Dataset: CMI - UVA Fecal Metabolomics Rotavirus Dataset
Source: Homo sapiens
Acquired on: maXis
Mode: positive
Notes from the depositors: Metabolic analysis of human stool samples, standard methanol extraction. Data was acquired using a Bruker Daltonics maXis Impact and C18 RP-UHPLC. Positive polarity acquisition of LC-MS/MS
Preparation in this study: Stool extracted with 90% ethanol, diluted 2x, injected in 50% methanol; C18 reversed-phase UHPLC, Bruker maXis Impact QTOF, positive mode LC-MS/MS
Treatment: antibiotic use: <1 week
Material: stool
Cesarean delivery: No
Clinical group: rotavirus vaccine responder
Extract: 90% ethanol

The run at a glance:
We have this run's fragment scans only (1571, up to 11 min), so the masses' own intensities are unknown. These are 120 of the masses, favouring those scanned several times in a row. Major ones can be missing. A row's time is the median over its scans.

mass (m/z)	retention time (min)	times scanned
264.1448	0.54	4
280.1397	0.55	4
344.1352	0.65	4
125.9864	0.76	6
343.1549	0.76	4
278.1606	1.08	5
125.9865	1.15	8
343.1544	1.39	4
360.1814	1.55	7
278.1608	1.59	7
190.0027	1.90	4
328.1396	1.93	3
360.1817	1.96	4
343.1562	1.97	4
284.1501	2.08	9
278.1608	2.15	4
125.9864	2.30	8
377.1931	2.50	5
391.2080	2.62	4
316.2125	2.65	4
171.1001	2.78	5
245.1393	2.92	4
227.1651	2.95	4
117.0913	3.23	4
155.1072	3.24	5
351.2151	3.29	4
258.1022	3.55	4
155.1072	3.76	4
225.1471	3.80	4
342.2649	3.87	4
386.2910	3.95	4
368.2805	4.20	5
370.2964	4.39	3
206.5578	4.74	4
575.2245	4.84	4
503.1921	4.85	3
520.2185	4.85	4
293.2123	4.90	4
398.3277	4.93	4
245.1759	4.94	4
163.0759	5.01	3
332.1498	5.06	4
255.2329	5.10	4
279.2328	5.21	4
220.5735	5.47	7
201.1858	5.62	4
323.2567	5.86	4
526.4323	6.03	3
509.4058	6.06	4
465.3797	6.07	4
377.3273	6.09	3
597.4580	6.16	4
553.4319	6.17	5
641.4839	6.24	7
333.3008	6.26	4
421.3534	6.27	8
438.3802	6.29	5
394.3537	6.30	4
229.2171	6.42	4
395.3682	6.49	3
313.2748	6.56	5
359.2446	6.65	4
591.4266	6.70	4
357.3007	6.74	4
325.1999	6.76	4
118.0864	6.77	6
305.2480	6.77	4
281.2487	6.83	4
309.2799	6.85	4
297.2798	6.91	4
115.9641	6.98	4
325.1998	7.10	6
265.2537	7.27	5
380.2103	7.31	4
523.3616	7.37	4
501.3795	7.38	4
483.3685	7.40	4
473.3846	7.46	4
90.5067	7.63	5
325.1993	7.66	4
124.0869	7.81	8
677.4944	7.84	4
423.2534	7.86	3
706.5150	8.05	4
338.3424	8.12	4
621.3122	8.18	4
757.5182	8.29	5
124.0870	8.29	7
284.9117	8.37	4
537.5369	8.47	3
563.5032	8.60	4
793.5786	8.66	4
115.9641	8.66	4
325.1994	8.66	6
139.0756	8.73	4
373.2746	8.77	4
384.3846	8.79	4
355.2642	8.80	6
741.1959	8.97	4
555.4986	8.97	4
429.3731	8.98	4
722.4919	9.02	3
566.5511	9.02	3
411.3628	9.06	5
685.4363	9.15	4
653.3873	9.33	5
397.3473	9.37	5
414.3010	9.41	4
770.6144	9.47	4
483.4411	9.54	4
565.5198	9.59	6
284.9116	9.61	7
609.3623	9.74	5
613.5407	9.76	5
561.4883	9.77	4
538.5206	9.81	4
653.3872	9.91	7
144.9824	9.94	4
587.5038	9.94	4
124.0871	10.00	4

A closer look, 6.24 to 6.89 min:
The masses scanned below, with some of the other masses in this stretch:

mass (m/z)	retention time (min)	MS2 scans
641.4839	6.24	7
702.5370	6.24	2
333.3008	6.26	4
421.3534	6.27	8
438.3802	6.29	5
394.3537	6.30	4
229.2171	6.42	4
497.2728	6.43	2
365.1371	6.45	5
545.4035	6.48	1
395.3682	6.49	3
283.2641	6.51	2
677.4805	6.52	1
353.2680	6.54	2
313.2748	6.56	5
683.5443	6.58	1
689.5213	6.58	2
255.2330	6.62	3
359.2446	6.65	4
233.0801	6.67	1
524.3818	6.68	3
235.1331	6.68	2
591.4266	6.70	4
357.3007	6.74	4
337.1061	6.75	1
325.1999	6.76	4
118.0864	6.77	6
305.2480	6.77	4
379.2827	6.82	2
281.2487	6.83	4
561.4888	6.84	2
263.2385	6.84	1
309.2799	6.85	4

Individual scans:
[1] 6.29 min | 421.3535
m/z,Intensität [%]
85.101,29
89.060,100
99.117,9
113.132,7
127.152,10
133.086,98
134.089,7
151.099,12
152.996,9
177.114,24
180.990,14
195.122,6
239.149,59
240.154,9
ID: Ion C23H49O6+, likely [M+H]+ of C23H48O6; structure open.
Candidates for C23H48O6 [M+H]+, with the chance of each: 2-[2-[2-[2-(2-tridecoxyethoxy)ethoxy]ethoxy]ethoxy]ethanol, CCCCCCCCCCCCCOCCOCCOCCOCCOCCO, p=46% | CC(C)CC(C)CC(C)CC(C)COCCOCCOCCOCCOCCO, p=4% | CC(C)CC(C)CCCC(C)CCOCCOCCOCCOCCOCCO, p=3% | other, p=47%
Fragment ions: 85.101 C6H13+ | 99.117 C7H15+ | 113.132 C8H17+ | 239.149 C10H23O6+

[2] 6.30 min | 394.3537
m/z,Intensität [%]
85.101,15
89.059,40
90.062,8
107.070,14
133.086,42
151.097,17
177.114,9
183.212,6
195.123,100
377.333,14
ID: Ion C21H48NO5+, likely [M+NH4]+ of C21H44O5; structure open.
Candidates for C21H44O5 [M+NH4]+, with the chance of each: 2-[2-[2-(2-tridecoxyethoxy)ethoxy]ethoxy]ethanol, CCCCCCCCCCCCCOCCOCCOCCOCCO, p=13% | 2-[2-[2-(2-tridecan-7-yloxyethoxy)ethoxy]ethoxy]ethanol, CCCCCCC(CCCCCC)OCCOCCOCCOCCO, p=6% | CCCCCCCCCCCC(C)OCCOCCOCCOCCO (in silico), p=4% | other, p=77%
Fragment ions: 85.101 C6H13+ | 107.070 C4H11O3+ | 151.097 C6H15O4+ | 195.123 C8H19O5+

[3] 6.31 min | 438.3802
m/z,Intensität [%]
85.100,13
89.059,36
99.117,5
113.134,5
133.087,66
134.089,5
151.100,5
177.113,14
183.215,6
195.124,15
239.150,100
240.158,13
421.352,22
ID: Comes out with scan 1, and the two masses fit one molecule, C23H48O6, as [M+H]+ there and [M+NH4]+ here. So this ion is probably C23H52NO6+.
Fragment ions: 99.117 C7H15+ | 195.124 C8H19O5+ | 239.150 C10H23O6+ | 421.352 C23H49O6+

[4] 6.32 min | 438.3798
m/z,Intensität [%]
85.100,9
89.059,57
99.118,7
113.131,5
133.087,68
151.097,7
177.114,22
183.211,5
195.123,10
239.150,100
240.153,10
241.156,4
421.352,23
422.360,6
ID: Comes out with scan 1, and together they fit one molecule, C23H48O6, as [M+H]+ there and [M+NH4]+ here. That would make the ion C23H52NO6+.
Fragment ions: 99.118 C7H15+ | 151.097 C6H15O4+ | 183.211 C13H27+ | 195.123 C8H19O5+ | 239.150 C10H23O6+ | 421.352 C23H49O6+

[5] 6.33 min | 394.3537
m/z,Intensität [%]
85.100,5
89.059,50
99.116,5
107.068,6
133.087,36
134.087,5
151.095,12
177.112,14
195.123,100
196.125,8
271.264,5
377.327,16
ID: Ion C21H48NO5+, likely [M+NH4]+ of C21H44O5; structure open.
Fragment ions: 99.116 C7H15+ | 195.123 C8H19O5+ | 377.327 C21H45O5+

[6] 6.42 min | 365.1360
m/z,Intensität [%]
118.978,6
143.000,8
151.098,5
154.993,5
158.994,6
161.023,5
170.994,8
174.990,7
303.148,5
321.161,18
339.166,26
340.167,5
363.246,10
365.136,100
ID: Tentative composition C20H22NaO5+. This scan alone may not settle the call.

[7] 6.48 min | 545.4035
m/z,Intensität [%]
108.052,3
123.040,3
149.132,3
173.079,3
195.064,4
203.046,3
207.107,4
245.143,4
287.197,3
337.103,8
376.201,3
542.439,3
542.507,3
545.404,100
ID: Tentative composition C28H58NaO8+. Another ion of the same compound would help confirm this.

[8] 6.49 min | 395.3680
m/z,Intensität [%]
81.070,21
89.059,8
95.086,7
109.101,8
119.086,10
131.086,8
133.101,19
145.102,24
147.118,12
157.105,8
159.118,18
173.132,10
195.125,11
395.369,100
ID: Ion C29H47+, likely [M+H-2H2O]+ of C29H50O2; structure open.
Fragment ions: 81.070 C6H9+ | 95.086 C7H11+ | 109.101 C8H13+ | 119.086 C9H11+ | 131.086 C10H11+ | 133.101 C10H13+ | 145.102 C11H13+ | 173.132 C13H17+ | 395.369 precursor

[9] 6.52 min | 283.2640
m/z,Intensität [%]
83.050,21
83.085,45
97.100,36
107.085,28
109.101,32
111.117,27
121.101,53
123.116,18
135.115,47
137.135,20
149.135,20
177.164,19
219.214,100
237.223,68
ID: Composition C18H35O2+; not identified further.
Fragment ions: 83.050 C5H7O+ | 83.085 C6H11+ | 97.100 C7H13+ | 107.085 C8H11+ | 109.101 C8H13+ | 111.117 C8H15+ | 121.101 C9H13+ | 123.116 C9H15+ | 237.223 C16H29O+

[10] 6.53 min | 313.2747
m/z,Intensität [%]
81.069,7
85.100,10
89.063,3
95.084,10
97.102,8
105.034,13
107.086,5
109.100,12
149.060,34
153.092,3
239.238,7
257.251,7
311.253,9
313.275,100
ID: Composition C19H37O3+; not identified further.

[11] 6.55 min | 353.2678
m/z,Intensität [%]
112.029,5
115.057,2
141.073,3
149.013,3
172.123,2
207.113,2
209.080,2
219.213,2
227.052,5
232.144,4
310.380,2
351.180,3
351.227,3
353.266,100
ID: Tentative composition C19H38NaO4+. Another ion of the same compound would help confirm this.

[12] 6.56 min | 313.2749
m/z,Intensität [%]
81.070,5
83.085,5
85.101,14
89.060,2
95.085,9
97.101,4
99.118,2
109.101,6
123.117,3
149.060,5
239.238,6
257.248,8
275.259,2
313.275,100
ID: Composition C19H37O3+; not identified further.
Fragment ions: 81.070 C6H9+ | 83.085 C6H11+ | 85.101 C6H13+ | 95.085 C7H11+ | 97.101 C7H13+ | 109.101 C8H13+ | 123.117 C9H15+ | 239.238 C16H31O+ | 257.248 C16H33O2+ | 275.259 C16H35O3+ | 313.275 precursor

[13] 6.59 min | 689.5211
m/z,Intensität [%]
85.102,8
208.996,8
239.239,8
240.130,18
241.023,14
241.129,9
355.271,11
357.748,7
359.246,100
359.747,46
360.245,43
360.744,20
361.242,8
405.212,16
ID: Fragments with one fitting formula: 85.102 C6H13+.

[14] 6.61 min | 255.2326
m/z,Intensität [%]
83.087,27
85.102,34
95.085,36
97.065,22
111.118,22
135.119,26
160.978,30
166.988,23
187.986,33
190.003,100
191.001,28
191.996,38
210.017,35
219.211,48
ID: Composition C16H31O2+; not identified further. Some main peaks are unassigned, so the spectrum may be mixed.

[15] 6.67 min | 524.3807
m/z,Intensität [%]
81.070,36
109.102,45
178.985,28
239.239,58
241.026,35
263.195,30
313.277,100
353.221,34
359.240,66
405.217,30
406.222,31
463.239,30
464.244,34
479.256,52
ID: Tentative composition C26H54NO9+. Some main peaks are unassigned, so the spectrum may be mixed.

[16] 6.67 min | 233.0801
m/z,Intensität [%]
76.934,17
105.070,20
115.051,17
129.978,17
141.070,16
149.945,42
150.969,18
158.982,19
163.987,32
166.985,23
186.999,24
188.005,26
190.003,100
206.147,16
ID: Fragments with one fitting formula: 141.070 C11H9+, 105.070 C8H9+.

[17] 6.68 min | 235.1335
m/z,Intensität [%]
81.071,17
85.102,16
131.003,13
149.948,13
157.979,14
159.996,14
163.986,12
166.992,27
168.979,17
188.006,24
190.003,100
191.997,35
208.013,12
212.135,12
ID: Tentative composition C14H19O3+. This scan alone may not settle the call. Some main peaks are unassigned, so the spectrum may be mixed.

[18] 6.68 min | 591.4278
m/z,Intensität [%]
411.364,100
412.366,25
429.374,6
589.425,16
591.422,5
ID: Ion C35H59O7+, likely [M+H]+ of C35H58O7; structure open.
Candidates for C35H58O7 [M+H]+, with the chance of each: CCC(CCC(C)C1CCC2C3C(=O)C=C4CC(OC5OC(CO)C(O)C(O)C5O)CCC4(C)C3CCC12C)C(C)C, p=47% | other, p=53%
Fragment ions: 411.364 C29H47O+ | 429.374 C29H49O2+ | 591.422 precursor

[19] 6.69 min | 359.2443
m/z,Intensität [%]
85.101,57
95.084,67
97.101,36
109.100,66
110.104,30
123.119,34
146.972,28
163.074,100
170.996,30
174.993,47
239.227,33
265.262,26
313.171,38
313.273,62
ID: Fragments with one fitting formula: 97.101 C7H13+, 85.101 C6H13+.

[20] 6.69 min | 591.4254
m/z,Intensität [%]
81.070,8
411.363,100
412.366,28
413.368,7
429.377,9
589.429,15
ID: Ion C35H59O7+, likely [M+H]+ of C35H58O7; structure open.
Candidates for C35H58O7 [M+H]+, with the chance of each: CCC(CCC(C)C1CCC2C3C(=O)C=C4CC(OC5OC(CO)C(O)C(O)C5O)CCC4(C)C3CCC12C)C(C)C, p=47% | other, p=53%
Fragment ions: 81.070 C6H9+ | 411.363 C29H47O+

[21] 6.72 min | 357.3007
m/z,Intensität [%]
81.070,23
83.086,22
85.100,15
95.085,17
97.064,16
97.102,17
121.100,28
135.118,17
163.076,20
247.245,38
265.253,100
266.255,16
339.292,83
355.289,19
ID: Ion C21H41O4+, likely [M+H]+ of C21H40O4; structure open.
Fragment ions: 81.070 C6H9+ | 83.086 C6H11+ | 85.100 C6H13+ | 95.085 C7H11+ | 97.064 C6H9O+ | 97.102 C7H13+ | 265.253 C18H33O+

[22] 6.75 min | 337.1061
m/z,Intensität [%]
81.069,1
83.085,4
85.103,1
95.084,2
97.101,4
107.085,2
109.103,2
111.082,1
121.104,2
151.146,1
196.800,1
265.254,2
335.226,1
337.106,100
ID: Tentative composition C18H18NaO5+.

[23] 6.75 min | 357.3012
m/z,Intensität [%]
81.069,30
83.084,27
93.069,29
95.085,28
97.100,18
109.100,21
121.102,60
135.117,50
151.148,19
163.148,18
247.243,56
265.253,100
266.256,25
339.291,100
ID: C21H40O4, [M+H]+: MG 18:1 or an isomer (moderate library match). Double-bond position and branching are not determined.
Fragment ions: 81.069 C6H9+ | 95.085 C7H11+ | 121.102 C9H13+ | 135.117 C10H15+ | 151.148 C11H19+ | 163.148 C12H19+ | 247.243 C18H31+ | 265.253 C18H33O+ | 339.291 C21H39O3+

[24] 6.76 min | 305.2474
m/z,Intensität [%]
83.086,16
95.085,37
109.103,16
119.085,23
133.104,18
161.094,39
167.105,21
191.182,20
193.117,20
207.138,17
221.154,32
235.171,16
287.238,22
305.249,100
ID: Composition C20H33O2+; not identified further.

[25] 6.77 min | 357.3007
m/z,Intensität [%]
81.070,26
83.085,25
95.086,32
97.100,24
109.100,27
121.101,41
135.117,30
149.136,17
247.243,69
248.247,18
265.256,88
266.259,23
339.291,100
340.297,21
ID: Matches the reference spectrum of MG 18:1: C21H40O4, ion [M+H]+.
Fragment ions: 81.070 C6H9+ | 83.085 C6H11+ | 95.086 C7H11+ | 97.100 C7H13+ | 109.100 C8H13+ | 121.101 C9H13+ | 135.117 C10H15+ | 247.243 C18H31+ | 339.291 C21H39O3+

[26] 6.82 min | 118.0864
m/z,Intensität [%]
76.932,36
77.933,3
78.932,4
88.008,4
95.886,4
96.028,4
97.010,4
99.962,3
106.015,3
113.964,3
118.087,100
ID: Tentative composition C5H12NO2+.

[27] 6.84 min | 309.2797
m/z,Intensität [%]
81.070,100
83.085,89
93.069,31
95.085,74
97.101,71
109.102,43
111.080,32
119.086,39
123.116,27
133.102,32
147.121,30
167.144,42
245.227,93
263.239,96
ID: Composition C20H37O2+; not identified further.

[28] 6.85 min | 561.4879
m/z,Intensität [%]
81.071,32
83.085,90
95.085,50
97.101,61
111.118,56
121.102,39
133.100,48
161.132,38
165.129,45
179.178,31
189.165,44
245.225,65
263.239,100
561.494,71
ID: Fragments with one fitting formula: 121.102 C9H13+, 111.118 C8H15+, 97.101 C7H13+, 95.085 C7H11+, 83.085 C6H11+, 81.071 C6H9+.

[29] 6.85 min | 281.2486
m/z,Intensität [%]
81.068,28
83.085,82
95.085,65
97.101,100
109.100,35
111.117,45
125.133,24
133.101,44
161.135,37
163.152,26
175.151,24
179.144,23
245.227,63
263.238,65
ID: Ion C18H33O2+, likely [M+H]+ of C18H32O2; structure open. Likely class: Fatty Acyls.
Fragment ions: 83.085 C6H11+ | 95.085 C7H11+ | 97.101 C7H13+ | 111.117 C8H15+ | 125.133 C9H17+ | 133.101 C10H13+ | 245.227 C18H29+ | 263.238 C18H31O+

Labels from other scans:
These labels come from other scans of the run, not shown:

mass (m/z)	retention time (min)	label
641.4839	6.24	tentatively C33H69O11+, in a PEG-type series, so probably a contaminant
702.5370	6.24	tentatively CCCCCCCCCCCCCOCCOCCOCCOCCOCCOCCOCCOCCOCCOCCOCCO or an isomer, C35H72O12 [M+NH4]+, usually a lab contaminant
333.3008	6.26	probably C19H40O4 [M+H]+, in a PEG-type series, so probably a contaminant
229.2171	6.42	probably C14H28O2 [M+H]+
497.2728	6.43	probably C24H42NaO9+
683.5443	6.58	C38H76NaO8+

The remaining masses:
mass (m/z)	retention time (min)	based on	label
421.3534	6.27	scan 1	probably C23H48O6 [M+H]+, in a PEG-type series, so probably a contaminant
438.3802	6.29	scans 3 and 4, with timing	probably [M+NH4]+ of the molecule that gives 421.3534 (C23H48O6), in a PEG-type series, so probably a contaminant
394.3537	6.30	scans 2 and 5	probably C21H44O5 [M+NH4]+, in a PEG-type series, so probably a contaminant
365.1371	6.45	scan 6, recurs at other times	tentatively C20H22NaO5+ (perhaps background, or a peak's tail)
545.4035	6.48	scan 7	tentatively C28H58NaO8+
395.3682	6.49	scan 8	probably C29H50O2 [M+H-2H2O]+
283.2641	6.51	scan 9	C18H35O2+
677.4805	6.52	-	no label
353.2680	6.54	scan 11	tentatively C19H38NaO4+
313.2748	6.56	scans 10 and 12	probably C19H37O3+
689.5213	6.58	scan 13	no label
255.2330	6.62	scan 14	probably C16H31O2+ (the spectrum may be mixed)
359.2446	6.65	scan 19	no label
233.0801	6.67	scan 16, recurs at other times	no label (perhaps background, or a peak's tail)
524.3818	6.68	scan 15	tentatively C26H54NO9+ (the spectrum may be mixed)
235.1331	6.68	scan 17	tentatively C14H19O3+ (the spectrum may be mixed)
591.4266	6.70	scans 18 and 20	probably C35H58O7 [M+H]+
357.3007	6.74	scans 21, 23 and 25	putatively MG 18:1, C21H40O4 [M+H]+
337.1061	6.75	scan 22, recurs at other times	tentatively C18H18NaO5+ (perhaps background, or a peak's tail)
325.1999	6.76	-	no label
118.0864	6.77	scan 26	tentatively C5H12NO2+
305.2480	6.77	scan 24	probably C20H33O2+
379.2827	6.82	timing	probably [M+Na]+ of the molecule that gives 357.3007 (putatively MG 18:1)
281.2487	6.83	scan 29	probably C18H32O2 [M+H]+
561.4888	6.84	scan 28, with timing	probably [2M+H]+ of the molecule that gives 281.2487 (C18H32O2)
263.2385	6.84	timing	probably [M+H-H2O]+ of the molecule that gives 281.2487 (C18H32O2)
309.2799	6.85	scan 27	probably C20H37O2+

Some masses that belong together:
- At 6.27 min, 2 masses probably come from one molecule, C23H48O6, in a PEG-type series, so probably a contaminant: 421.3534 [M+H]+ and 438.3802 [M+NH4]+.
- At 6.74 min, 2 masses probably come from one molecule, putatively MG 18:1 (C21H40O4): 357.3007 [M+H]+ and 379.2827 [M+Na]+.
- At 6.83 min, 3 masses probably come from one molecule, C18H32O2: 281.2487 [M+H]+, 263.2385 [M+H-H2O]+ and 561.4888 [2M+H]+.